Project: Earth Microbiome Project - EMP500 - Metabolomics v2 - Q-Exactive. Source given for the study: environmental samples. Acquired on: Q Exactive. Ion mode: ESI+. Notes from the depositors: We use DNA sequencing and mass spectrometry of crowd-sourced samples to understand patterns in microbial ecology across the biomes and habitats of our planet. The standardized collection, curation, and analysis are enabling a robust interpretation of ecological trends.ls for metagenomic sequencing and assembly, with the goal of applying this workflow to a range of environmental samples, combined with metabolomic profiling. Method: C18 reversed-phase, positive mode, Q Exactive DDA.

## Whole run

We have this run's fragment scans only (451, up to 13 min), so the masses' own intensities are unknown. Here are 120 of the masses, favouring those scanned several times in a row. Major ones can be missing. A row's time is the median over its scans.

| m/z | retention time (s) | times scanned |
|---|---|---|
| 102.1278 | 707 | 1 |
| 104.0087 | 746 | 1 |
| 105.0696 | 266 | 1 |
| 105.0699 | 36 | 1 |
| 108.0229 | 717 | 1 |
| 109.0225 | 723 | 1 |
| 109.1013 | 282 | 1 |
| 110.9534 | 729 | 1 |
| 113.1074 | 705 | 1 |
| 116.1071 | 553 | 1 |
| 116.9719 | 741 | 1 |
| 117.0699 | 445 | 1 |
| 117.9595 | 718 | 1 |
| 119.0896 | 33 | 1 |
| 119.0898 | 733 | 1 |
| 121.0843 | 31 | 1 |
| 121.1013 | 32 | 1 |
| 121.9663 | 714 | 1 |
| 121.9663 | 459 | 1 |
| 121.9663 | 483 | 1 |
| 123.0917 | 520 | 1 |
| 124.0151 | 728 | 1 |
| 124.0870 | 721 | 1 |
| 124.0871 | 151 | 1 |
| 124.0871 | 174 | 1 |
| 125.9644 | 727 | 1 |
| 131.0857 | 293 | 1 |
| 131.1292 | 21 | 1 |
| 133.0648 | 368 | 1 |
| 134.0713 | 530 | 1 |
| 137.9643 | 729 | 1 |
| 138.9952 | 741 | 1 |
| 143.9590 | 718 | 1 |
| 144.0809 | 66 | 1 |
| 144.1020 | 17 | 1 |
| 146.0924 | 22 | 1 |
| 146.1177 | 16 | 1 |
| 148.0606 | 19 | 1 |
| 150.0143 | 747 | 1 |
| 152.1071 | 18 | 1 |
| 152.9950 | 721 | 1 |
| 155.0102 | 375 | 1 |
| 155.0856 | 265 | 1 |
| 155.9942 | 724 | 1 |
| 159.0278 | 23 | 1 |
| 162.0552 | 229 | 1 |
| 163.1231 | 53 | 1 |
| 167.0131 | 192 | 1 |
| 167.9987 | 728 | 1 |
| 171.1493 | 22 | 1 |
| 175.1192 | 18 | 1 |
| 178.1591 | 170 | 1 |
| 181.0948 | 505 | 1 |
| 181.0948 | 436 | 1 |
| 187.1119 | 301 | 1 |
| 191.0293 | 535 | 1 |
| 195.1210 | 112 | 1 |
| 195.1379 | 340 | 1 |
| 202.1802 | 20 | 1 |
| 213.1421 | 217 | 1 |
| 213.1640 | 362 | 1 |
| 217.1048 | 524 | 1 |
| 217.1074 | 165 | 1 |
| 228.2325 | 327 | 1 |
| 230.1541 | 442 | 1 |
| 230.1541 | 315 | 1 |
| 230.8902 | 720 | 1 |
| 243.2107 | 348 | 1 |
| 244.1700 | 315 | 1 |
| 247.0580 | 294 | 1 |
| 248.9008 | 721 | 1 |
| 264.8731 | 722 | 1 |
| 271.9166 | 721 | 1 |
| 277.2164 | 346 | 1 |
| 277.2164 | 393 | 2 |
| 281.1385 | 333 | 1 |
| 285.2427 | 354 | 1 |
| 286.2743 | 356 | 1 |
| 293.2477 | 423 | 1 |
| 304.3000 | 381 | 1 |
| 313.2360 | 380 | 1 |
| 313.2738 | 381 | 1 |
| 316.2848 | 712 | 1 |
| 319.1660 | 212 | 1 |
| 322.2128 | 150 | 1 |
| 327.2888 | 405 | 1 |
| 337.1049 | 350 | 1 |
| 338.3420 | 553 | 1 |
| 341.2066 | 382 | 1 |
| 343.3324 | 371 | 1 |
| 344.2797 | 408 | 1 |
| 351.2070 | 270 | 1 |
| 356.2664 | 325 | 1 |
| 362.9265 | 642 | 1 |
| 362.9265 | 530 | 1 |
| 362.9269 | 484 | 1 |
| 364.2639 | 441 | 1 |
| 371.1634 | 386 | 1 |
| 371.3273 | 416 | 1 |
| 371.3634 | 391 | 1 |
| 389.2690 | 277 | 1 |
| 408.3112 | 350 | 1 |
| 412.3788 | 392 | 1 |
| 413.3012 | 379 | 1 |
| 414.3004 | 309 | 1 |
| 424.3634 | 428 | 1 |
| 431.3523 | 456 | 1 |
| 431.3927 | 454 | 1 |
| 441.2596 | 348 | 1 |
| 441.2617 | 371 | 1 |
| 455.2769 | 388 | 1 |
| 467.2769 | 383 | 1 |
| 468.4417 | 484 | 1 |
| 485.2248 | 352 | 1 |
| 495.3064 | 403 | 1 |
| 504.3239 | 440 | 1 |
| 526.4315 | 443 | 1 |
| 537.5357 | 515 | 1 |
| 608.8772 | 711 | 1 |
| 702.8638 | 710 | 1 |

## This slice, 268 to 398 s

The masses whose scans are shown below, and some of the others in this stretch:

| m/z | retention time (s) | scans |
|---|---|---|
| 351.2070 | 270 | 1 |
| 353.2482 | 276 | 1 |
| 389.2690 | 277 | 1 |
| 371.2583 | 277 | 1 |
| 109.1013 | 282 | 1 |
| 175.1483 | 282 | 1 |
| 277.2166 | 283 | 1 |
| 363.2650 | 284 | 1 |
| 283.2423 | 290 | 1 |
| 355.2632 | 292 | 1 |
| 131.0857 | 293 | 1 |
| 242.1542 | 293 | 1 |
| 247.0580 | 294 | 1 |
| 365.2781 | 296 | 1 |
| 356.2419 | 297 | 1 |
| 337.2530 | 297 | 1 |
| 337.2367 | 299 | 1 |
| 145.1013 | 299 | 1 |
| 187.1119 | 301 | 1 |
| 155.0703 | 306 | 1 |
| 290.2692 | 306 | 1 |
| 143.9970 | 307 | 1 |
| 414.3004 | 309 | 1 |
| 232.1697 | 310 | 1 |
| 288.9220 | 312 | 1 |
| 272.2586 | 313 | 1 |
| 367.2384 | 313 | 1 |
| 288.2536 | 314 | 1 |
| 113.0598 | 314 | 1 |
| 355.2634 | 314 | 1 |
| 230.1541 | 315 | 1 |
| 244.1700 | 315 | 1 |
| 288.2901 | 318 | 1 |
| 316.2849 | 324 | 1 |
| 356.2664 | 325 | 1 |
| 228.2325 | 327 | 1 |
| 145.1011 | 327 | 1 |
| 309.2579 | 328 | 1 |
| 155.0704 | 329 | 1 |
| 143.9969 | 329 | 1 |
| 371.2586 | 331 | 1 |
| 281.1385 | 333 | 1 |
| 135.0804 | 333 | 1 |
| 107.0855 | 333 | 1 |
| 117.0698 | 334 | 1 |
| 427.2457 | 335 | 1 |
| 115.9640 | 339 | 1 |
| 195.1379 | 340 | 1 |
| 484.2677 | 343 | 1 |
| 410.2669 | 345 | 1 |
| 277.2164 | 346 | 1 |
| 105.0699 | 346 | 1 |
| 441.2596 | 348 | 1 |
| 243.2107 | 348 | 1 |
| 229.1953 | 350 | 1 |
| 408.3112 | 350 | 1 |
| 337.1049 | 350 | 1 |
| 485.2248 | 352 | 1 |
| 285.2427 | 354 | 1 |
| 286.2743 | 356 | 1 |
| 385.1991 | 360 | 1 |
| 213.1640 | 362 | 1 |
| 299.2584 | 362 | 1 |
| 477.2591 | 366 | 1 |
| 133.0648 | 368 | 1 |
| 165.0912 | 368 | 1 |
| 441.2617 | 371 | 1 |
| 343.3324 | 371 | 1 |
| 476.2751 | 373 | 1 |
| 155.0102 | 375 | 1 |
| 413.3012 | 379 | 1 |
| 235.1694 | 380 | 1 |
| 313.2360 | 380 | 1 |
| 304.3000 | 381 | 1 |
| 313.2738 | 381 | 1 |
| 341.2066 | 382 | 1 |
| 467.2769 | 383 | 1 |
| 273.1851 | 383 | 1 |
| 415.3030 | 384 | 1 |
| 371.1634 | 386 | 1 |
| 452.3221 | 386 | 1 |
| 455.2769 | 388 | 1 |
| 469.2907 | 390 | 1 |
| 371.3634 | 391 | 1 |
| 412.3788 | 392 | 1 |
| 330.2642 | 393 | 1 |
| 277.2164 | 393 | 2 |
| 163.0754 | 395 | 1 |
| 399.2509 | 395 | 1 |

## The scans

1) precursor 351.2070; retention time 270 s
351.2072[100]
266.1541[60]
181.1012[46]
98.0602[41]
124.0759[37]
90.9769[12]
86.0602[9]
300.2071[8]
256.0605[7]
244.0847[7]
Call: Tentative composition C22H27N2O2+.
Fragment ions:
- 86.0602 C4H8NO+
- 98.0602 C5H8NO+
- 124.0759 C7H10NO+
- 181.1012 C14H13+
- 266.1541 C18H20NO+ loss of C4H7NO
- 351.2072 C22H27N2O2+ precursor

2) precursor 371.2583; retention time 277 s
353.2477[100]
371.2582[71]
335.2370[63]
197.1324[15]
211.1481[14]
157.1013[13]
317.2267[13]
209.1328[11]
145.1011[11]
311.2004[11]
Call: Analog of 9-acetyl-17-hydroxy-10,14-dimethyl-20-oxahexacyclo[11.9.0.0<2,10>.0<4,9>.0<14, 19>.0<19,21>]docosane (CC(=O)C12CCCCC1CC1C3CC4OC45CC(O)CCC5(C)C3CCC12C); mass difference -16.0313, -CH4. Ion C24H35O3+, neutral C24H34O3. The scaffold is a hypothesis.
Fragment ions:
- 145.1011 C11H13+
- 157.1013 C12H13+
- 197.1324 C15H17+
- 209.1328 C16H17+
- 211.1481 C16H19+
- 317.2267 C24H29+ loss of 3 H2O
- 335.2370 C24H31O+ loss of 2 H2O
- 353.2477 C24H33O2+ loss of H2O
- 371.2582 C24H35O3+ precursor

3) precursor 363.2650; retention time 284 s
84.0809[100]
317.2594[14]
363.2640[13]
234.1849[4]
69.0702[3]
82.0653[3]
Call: Composition C21H35N2O3+; not identified further.
Fragment ions:
- 84.0809 C5H10N+
- 234.1849 C15H24NO+
- 317.2594 C20H33N2O+ loss of CH2O2
- 363.2640 C21H35N2O3+ precursor

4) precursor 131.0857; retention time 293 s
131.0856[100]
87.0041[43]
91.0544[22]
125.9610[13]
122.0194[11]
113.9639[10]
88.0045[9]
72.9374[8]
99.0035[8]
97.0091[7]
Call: Tentative composition C10H11+.

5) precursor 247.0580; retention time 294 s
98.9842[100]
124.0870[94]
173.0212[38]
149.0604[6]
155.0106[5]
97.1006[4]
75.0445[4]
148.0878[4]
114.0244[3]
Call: [M+H]+ of C6H15O8P; best candidate, uncertain: glycero-3-phospho-(1'-glycerol), O=P(O)(OCC(O)CO)OCC(O)CO.
Fragment ions:
- 98.9842 H4O4P+
- 155.0106 C3H8O5P+ loss of C3H8O3
- 173.0212 C3H10O6P+ loss of C3H6O2
Ranked candidates for C6H15O8P [M+H]+:
- glycero-3-phospho-(1'-glycerol), O=P(O)(OCC(O)CO)OCC(O)CO, p=68%
- O=P(O)(OCC(O)CO)OC(CO)CO, p=4%
- other, p=28%

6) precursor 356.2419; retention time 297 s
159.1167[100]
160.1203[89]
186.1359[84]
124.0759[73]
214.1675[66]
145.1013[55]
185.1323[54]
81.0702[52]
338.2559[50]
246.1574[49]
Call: Tentative composition C22H31N2O2+. What was isolated is the M+1 isotope of that ion.

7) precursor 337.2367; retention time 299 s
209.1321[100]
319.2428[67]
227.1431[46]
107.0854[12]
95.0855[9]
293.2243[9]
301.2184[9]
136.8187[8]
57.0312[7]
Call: Tentative composition C20H33O4+. This scan alone may not settle the call. Some main peaks are unassigned, so the spectrum may be mixed.

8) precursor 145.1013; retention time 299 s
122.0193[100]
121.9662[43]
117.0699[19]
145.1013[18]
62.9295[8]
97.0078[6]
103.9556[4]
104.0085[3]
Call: Composition C11H13+; not identified further. This scan alone may not settle the call. Some main peaks are unassigned, so the spectrum may be mixed.

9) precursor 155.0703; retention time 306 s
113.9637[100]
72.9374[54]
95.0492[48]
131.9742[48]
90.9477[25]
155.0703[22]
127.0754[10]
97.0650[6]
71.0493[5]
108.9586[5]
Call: Composition C8H11O3+; not identified further. Some main peaks are unassigned, so the spectrum may be mixed.

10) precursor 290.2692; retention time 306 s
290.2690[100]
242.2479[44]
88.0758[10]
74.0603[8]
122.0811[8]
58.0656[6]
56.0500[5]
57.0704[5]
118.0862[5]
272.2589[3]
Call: Tentatively N,N-bis(2-hydroxyethyl)dodecan-1-amine oxide, CCCCCCCCCCCC[N+]([O-])(CCO)CCO or a related isomer (C16H35NO3, [M+H]+). Class: Organonitrogen compounds.
Fragment ions:
- 56.0500 C3H6N+
- 57.0704 C4H9+
- 58.0656 C3H8N+
- 74.0603 C3H8NO+
- 88.0758 C4H10NO+
- 118.0862 C5H12NO2+
- 122.0811 C4H12NO3+
- 242.2479 C15H32NO+ loss of CH4O2
- 272.2589 C16H34NO2+ loss of H2O
- 290.2690 C16H36NO3+ precursor
Ranked candidates for C16H35NO3 [M+H]+:
- N,N-bis(2-hydroxyethyl)dodecan-1-amine oxide, CCCCCCCCCCCC[N+]([O-])(CCO)CCO, p=47%
- other, p=53%

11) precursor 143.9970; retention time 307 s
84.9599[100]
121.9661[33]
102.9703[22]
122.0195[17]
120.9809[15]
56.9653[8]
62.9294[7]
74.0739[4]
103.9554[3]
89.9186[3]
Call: Likely inorganic or metal-containing ion.

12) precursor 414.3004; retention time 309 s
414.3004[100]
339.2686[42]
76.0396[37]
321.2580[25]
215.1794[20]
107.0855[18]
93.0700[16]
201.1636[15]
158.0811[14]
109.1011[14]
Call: Likely Glycoursodeoxycholic acid, CC(CCC(=O)NCC(=O)O)C1CCC2C3C(O)CC4CC(O)CCC4(C)C3CCC12C (C26H43NO5, [M+H-2H2O]+). Class: Steroids and steroid derivatives.
Fragment ions:
- 76.0396 C2H6NO2+
- 93.0700 C7H9+
- 107.0855 C8H11+
- 109.1011 C8H13+
- 158.0811 C7H12NO3+ (piece *C(C)CCC(=O)NCC(=O)O)
- 201.1636 C15H21+
- 215.1794 C16H23+
- 321.2580 C24H33+ loss of C2H7NO3
- 339.2686 C24H35O+ loss of C2H5NO2
- 414.3004 C26H40NO3+ precursor
Ranked candidates for C26H43NO5 [M+H-2H2O]+:
- Glycoursodeoxycholic acid, CC(CCC(=O)NCC(=O)O)C1CCC2C3C(O)CC4CC(O)CCC4(C)C3CCC12C, p=80%
- glycodeoxycholic acid, CC(CCC(=O)NCC(=O)O)C1CCC2C3CCC4CC(O)CCC4(C)C3CC(O)C12C, p=3%
- Glycohyodeoxycholic acid, CC(CCC(=O)NCC(=O)O)C1CCC2C3CC(O)C4CC(O)CCC4(C)C3CCC12C, p=3%
- other, p=14%

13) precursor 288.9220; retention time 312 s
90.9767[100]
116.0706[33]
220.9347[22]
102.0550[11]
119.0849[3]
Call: Likely inorganic or metal-containing ion. This scan alone may not settle the call.

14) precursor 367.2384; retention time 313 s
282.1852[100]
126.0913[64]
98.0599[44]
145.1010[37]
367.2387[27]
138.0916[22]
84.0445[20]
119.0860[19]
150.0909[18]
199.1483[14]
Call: Tentative composition C23H31N2O2+.
Fragment ions:
- 84.0445 C4H6NO+
- 98.0599 C5H8NO+
- 119.0860 C9H11+
- 126.0913 C7H12NO+
- 138.0916 C8H12NO+
- 145.1010 C11H13+
- 150.0909 C9H12NO+
- 199.1483 C15H19+
- 282.1852 C19H24NO+ loss of C4H7NO
- 367.2387 C23H31N2O2+ precursor

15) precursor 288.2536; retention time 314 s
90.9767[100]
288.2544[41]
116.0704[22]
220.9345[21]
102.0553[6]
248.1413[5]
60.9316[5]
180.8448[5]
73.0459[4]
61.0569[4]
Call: Tentative composition C16H34NO3+. Some main peaks are unassigned, so the spectrum may be mixed.

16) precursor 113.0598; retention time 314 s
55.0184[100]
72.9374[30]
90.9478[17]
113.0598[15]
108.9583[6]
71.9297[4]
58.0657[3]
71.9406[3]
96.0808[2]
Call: Composition C6H9O2+; not identified further. This scan alone may not settle the call.
Fragment ions:
- 55.0184 C3H3O+ loss of C3H6O
- 113.0598 C6H9O2+ precursor
Ranked candidates for C6H10O3 [M+H-H2O]+:
- 2-hydroxypropyl prop-2-enoate, C=CC(=O)OCC(C)O, p=8%
- 3-hydroxypropyl prop-2-enoate, C=CC(=O)OCCCO, p=3%
- other, p=89%

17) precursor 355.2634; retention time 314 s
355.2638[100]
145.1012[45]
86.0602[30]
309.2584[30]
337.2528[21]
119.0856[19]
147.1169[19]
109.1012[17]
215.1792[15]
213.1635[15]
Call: [M+H-2H2O]+ of C24H38O4; best candidate, uncertain: 12-Ketolithocholic acid, CC(CCC(=O)O)C1CCC2C3CCC4CC(O)CCC4(C)C3CC(=O)C12C.
Fragment ions:
- 109.1012 C8H13+
- 119.0856 C9H11+
- 145.1012 C11H13+
- 147.1169 C11H15+
- 213.1635 C16H21+
- 215.1792 C16H23+
- 309.2584 C23H33+ loss of CH2O2
- 337.2528 C24H33O+ loss of H2O
- 355.2638 C24H35O2+ precursor
Ranked candidates for C24H38O4 [M+H-2H2O]+:
- 12-Ketolithocholic acid, CC(CCC(=O)O)C1CCC2C3CCC4CC(O)CCC4(C)C3CC(=O)C12C, p=68%
- other, p=32%

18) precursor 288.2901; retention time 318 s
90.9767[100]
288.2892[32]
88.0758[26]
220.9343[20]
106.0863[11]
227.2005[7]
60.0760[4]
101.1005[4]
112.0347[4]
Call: Tentative composition C17H38NO2+. Some main peaks are unassigned, so the spectrum may be mixed.

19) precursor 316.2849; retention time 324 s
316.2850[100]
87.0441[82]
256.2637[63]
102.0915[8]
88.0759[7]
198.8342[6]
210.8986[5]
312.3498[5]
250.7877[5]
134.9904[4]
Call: Tentatively 2-[dodecyl(2-hydroxyethyl)amino]ethyl acetate, CCCCCCCCCCCCN(CCO)CCOC(C)=O or a related isomer (C18H37NO3, [M+H]+).
Fragment ions:
- 87.0441 C4H7O2+
- 88.0759 C4H10NO+
- 102.0915 C5H12NO+
- 256.2637 C16H34NO+ loss of C2H4O2
- 316.2850 C18H38NO3+ precursor
Ranked candidates for C18H37NO3 [M+H]+:
- 2-[dodecyl(2-hydroxyethyl)amino]ethyl acetate, CCCCCCCCCCCCN(CCO)CCOC(C)=O, p=35%
- other, p=65%

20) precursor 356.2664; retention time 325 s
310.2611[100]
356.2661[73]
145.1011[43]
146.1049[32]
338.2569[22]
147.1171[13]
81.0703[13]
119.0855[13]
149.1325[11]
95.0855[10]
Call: Tentative composition C24H35O2+. What was isolated is the M+1 isotope of that ion.

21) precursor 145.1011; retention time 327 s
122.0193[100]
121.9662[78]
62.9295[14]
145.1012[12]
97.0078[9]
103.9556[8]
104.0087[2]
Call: Tentative composition C11H13+. This scan alone may not settle the call. Some main peaks are unassigned, so the spectrum may be mixed.

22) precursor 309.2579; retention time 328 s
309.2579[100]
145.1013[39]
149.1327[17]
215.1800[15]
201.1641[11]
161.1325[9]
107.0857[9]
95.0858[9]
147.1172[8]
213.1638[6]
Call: Tentative composition C23H33+. This spectrum alone may not be enough to confirm it.
Fragment ions:
- 95.0858 C7H11+
- 107.0857 C8H11+
- 145.1013 C11H13+
- 147.1172 C11H15+
- 149.1327 C11H17+
- 161.1325 C12H17+
- 201.1641 C15H21+
- 213.1638 C16H21+ loss of C7H12
- 215.1800 C16H23+ loss of C7H10
- 309.2579 C23H33+ precursor

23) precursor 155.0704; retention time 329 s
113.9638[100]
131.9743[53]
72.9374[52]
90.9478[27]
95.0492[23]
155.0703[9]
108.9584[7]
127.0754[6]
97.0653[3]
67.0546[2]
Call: Composition C8H11O3+; not identified further. Some main peaks are unassigned, so the spectrum may be mixed.

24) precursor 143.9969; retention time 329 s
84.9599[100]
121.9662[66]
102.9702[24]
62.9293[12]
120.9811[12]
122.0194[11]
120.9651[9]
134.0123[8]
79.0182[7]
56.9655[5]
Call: Likely inorganic or metal-containing ion.

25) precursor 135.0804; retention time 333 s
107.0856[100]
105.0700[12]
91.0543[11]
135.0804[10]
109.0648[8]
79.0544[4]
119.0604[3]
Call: Ion C9H11O+, likely [M+H]+ of C9H10O; structure open.
Fragment ions:
- 91.0543 C7H7+ loss of C2H4O
- 105.0700 C8H9+ loss of CH2O
- 107.0856 C8H11+ loss of CO
- 109.0648 C7H9O+ loss of C2H2
- 135.0804 C9H11O+ precursor
Ranked candidates for C9H10O [M+H]+:
- 3,4-Dimethylbenzaldehyde, Cc1ccc(C=O)cc1C, p=15%
- 2,4-Dimethylbenzaldehyde, Cc1ccc(C=O)c(C)c1, p=7%
- 3,5-Dimethylbenzaldehyde, Cc1cc(C)cc(C=O)c1, p=4%
- other, p=74%

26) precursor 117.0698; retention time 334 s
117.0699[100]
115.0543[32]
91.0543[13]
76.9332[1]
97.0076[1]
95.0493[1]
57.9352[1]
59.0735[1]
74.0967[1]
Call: Composition C9H9+; not identified further.

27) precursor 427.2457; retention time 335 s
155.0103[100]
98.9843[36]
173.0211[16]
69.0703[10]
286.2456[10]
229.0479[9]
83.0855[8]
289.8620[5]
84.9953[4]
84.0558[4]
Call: Tentative formulas, best first: C19H40O8P+, score 0.71; C24H36NaO5+, score 0.22. If right, neutral C19H39O8P, [M+H]+. Under C19H40O8P+: fragments: 229.0479 C6H14O7P+, 173.0211 C3H10O6P+, 155.0103 C3H8O5P+, 98.9843 H4O4P+, 83.0855 C6H11+, 69.0703 C5H9+. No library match.

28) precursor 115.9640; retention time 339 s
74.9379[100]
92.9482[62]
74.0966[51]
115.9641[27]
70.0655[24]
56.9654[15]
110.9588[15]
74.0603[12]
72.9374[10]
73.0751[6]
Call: Likely inorganic or metal-containing ion.

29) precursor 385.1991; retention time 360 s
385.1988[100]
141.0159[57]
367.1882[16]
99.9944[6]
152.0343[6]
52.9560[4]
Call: Composition C21H30NaO5+; not identified further.
Fragment ions:
- 141.0159 C4H6NaO4+
- 367.1882 C21H28NaO4+ loss of H2O
- 385.1988 C21H30NaO5+ precursor

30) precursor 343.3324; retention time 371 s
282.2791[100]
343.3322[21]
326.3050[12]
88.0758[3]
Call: Ion C20H43N2O2+, likely [M+H]+ of C20H42N2O2; structure open.
Fragment ions:
- 282.2791 C18H36NO+ loss of C2H7NO
- 326.3050 C20H40NO2+ loss of NH3
- 343.3322 C20H43N2O2+ precursor
Ranked candidates for C20H42N2O2 [M+H]+:
- N-[2-(2-hydroxyethylamino)ethyl]hexadecanamide, CCCCCCCCCCCCCCCC(=O)NCCNCCO, p=16%
- CCCCCCCCCCCCCCCC(=O)N(CCN)CCO (in silico), p=6%
- other, p=78%

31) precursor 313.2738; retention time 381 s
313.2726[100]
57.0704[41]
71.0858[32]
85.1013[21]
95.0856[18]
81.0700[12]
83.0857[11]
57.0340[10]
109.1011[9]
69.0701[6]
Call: Composition C19H37O3+; not identified further.
Fragment ions:
- 57.0340 C3H5O+
- 57.0704 C4H9+
- 69.0701 C5H9+
- 71.0858 C5H11+
- 81.0700 C6H9+
- 83.0857 C6H11+
- 85.1013 C6H13+
- 95.0856 C7H11+
- 109.1011 C8H13+
- 313.2726 C19H37O3+ precursor

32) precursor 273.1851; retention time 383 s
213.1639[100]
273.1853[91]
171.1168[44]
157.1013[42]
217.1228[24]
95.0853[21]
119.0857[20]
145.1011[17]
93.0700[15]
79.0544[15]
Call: Composition C18H25O2+; not identified further.
Fragment ions:
- 79.0544 C6H7+
- 93.0700 C7H9+
- 95.0853 C7H11+
- 119.0857 C9H11+
- 145.1011 C11H13+
- 157.1013 C12H13+
- 171.1168 C13H15+
- 213.1639 C16H21+ loss of C2H4O2
- 217.1228 C14H17O2+ loss of C4H8
- 273.1853 C18H25O2+ precursor

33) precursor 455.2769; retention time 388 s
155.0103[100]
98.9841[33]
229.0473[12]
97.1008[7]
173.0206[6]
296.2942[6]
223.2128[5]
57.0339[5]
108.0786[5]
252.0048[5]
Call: Ion C21H44O8P+, likely [M+H]+ of C21H43O8P; structure open.
Fragment ions:
- 57.0339 C3H5O+
- 97.1008 C7H13+
- 98.9841 H4O4P+
- 155.0103 C3H8O5P+
- 173.0206 C3H10O6P+
- 229.0473 C6H14O7P+

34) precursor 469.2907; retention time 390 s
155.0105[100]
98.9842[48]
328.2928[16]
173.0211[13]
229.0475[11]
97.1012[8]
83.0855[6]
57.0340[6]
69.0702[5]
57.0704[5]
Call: Lipid LPG O-16:1 (C22H45O8P, [M+H]+); chains and positions are not fixed.
Fragment ions:
- 57.0340 C3H5O+
- 57.0704 C4H9+
- 69.0702 C5H9+
- 83.0855 C6H11+
- 97.1012 C7H13+
- 98.9842 H4O4P+
- 155.0105 C3H8O5P+
- 173.0211 C3H10O6P+
- 229.0475 C6H14O7P+

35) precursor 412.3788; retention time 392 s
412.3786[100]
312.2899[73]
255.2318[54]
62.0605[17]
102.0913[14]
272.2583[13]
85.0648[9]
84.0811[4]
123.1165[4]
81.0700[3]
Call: Ion C25H50NO3+, likely [M+H]+ of C25H49NO3; structure open. Class: Fatty Acyls.
Fragment ions:
- 62.0605 C2H8NO+
- 81.0700 C6H9+
- 84.0811 C5H10N+
- 85.0648 C5H9O+
- 102.0913 C5H12NO+
- 123.1165 C9H15+
- 255.2318 C16H31O2+
- 272.2583 C16H34NO2+
- 312.2899 C19H38NO2+
- 412.3786 C25H50NO3+ precursor
Ranked candidates for C25H49NO3 [M+H]+:
- CCCCCCCCCCCCCC(=O)OCCN1C(C)(C)CC(O)CC1(C)C (in silico), p=18%
- other, p=82%

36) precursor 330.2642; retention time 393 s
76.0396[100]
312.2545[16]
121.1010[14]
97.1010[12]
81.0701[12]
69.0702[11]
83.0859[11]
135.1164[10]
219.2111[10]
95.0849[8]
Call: [M+H]+ of C18H35NO4. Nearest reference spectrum 3-hydroxyhexadecanoyl glycine, CCCCCCCCCCCCCC(O)CC(=O)NCC(=O)O; the fit is partial, so an isomer is as likely. The spectrum does not place double bonds or branches.
Fragment ions:
- 69.0702 C5H9+
- 76.0396 C2H6NO2+
- 81.0701 C6H9+
- 83.0859 C6H11+
- 95.0849 C7H11+
- 97.1010 C7H13+
- 121.1010 C9H13+
- 135.1164 C10H15+
- 219.2111 C16H27+
- 312.2545 C18H34NO3+ loss of H2O

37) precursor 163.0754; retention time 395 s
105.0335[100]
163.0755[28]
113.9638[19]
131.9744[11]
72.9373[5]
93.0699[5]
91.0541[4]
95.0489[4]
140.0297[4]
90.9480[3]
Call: Composition C10H11O2+; not identified further.
Fragment ions:
- 93.0699 C7H9+ loss of C3H2O2
- 105.0335 C7H5O+ loss of C3H6O
- 163.0755 C10H11O2+ precursor

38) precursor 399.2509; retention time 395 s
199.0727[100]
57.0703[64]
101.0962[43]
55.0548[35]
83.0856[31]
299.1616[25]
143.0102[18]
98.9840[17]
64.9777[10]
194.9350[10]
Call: Composition C18H40O7P+; not identified further.
Fragment ions:
- 55.0548 C4H7+
- 57.0703 C4H9+
- 83.0856 C6H11+
- 98.9840 H4O4P+
- 101.0962 C6H13O+
- 143.0102 C2H8O5P+
- 199.0727 C6H16O5P+
- 299.1616 C12H28O6P+

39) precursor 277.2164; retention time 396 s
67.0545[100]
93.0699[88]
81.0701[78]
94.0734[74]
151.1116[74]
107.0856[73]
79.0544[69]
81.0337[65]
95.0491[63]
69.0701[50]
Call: Composition C18H29O2+; not identified further.
Fragment ions:
- 67.0545 C5H7+
- 69.0701 C5H9+
- 79.0544 C6H7+
- 81.0337 C5H5O+
- 81.0701 C6H9+
- 93.0699 C7H9+
- 95.0491 C6H7O+
- 107.0856 C8H11+
- 151.1116 C10H15O+

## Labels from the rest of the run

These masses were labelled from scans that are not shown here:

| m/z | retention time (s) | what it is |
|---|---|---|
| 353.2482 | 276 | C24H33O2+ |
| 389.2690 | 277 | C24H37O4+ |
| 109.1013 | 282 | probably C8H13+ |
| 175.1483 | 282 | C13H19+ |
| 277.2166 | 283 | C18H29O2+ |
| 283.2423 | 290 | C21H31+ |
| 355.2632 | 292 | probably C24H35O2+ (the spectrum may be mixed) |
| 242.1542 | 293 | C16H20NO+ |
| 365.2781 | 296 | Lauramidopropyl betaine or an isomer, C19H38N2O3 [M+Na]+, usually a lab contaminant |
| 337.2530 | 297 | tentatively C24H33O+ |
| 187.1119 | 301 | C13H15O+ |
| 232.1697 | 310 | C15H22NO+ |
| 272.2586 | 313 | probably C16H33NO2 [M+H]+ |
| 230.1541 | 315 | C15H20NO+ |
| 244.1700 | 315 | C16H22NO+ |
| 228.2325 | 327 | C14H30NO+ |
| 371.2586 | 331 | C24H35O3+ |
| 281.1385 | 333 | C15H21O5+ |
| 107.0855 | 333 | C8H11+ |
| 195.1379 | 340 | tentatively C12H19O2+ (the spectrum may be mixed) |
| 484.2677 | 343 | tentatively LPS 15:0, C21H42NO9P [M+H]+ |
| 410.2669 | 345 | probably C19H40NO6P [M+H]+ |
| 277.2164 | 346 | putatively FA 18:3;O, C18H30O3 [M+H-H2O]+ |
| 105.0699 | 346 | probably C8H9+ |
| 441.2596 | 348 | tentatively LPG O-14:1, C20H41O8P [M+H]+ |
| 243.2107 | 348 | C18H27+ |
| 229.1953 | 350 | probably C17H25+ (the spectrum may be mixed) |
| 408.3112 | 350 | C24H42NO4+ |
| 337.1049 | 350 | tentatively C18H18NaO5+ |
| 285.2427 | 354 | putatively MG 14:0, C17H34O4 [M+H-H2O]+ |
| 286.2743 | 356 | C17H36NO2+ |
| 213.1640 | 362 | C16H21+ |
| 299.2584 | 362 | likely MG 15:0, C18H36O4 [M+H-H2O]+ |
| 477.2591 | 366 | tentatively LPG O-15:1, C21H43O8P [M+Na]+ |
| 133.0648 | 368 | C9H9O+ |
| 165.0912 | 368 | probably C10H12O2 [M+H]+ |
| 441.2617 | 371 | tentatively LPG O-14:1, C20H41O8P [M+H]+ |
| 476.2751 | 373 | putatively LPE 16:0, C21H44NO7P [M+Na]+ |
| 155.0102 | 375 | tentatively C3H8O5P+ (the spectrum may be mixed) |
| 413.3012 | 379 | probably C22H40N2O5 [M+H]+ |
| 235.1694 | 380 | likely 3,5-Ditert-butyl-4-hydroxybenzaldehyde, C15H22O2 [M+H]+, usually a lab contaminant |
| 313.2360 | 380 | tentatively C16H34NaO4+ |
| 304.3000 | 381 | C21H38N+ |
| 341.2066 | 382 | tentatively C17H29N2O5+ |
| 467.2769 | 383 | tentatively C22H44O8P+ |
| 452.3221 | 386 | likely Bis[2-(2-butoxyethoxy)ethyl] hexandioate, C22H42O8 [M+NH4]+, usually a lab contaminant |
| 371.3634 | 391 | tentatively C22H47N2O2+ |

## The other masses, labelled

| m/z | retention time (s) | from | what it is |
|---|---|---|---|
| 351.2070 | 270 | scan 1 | tentatively C22H27N2O2+ |
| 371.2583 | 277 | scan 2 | C24H35O3+ |
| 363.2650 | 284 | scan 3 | C21H35N2O3+ |
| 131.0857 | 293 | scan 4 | tentatively C10H11+ |
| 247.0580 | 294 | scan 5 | tentatively glycero-3-phospho-(1'-glycerol), C6H15O8P [M+H]+ |
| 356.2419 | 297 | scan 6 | perhaps an isotope peak of C22H31N2O2+ |
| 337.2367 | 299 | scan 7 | tentatively C20H33O4+ (the spectrum may be mixed) |
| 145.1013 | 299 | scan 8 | probably C11H13+ (the spectrum may be mixed) |
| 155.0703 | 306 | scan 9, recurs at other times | probably C8H11O3+ (the spectrum may be mixed) (perhaps background, or a peak's tail) |
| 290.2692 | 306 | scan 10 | tentatively N,N-bis(2-hydroxyethyl)dodecan-1-amine oxide or an isomer, C16H35NO3 [M+H]+, usually a lab contaminant |
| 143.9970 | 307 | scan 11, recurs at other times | probably an inorganic or metal-containing ion (perhaps background, or a peak's tail) |
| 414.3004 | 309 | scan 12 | likely Glycoursodeoxycholic acid, C26H43NO5 [M+H-2H2O]+ |
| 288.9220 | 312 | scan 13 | probably an inorganic or metal-containing ion |
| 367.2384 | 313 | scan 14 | tentatively C23H31N2O2+ |
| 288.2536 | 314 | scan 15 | tentatively C16H34NO3+ (the spectrum may be mixed) |
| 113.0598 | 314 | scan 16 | probably C6H9O2+ |
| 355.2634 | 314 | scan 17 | tentatively 12-Ketolithocholic acid, C24H38O4 [M+H-2H2O]+ |
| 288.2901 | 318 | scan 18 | tentatively C17H38NO2+ (the spectrum may be mixed) |
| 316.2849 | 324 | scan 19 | tentatively 2-[dodecyl(2-hydroxyethyl)amino]ethyl acetate or an isomer, C18H37NO3 [M+H]+, usually a lab contaminant |
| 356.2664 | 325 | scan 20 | perhaps an isotope peak of C24H35O2+ |
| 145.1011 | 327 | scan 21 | tentatively C11H13+ (the spectrum may be mixed) |
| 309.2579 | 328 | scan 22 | tentatively C23H33+ |
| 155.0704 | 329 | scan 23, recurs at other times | probably C8H11O3+ (the spectrum may be mixed) (perhaps background, or a peak's tail) |
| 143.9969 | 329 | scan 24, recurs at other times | probably an inorganic or metal-containing ion (perhaps background, or a peak's tail) |
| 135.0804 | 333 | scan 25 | probably C9H10O [M+H]+ |
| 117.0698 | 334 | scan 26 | probably C9H9+ |
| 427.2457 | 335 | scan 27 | no label |
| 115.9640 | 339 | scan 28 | probably an inorganic or metal-containing ion |
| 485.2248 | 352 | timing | probably [M+2Na-H]+ of the molecule that gives 441.2596 (tentatively LPG O-14:1) |
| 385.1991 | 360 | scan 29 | C21H30NaO5+ |
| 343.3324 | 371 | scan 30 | probably C20H42N2O2 [M+H]+ |
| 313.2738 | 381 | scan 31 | C19H37O3+ |
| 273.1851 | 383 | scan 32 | C18H25O2+ |
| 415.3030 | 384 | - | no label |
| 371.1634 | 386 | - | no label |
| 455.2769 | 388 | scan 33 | probably C21H43O8P [M+H]+ |
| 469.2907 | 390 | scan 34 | LPG O-16:1, C22H45O8P [M+H]+ |
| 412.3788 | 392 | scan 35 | probably C25H49NO3 [M+H]+ |
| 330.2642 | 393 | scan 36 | tentatively 3-hydroxyhexadecanoyl glycine or an isomer, C18H35NO4 [M+H]+ |
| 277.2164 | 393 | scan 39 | C18H29O2+ |
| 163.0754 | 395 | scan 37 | C10H11O2+ |
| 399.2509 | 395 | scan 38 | C18H40O7P+ |

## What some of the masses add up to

- At 348 s, 2 masses probably come from one molecule, tentatively LPG O-14:1 (C20H41O8P): 441.2596 [M+H]+ and 485.2248 [M+2Na-H]+.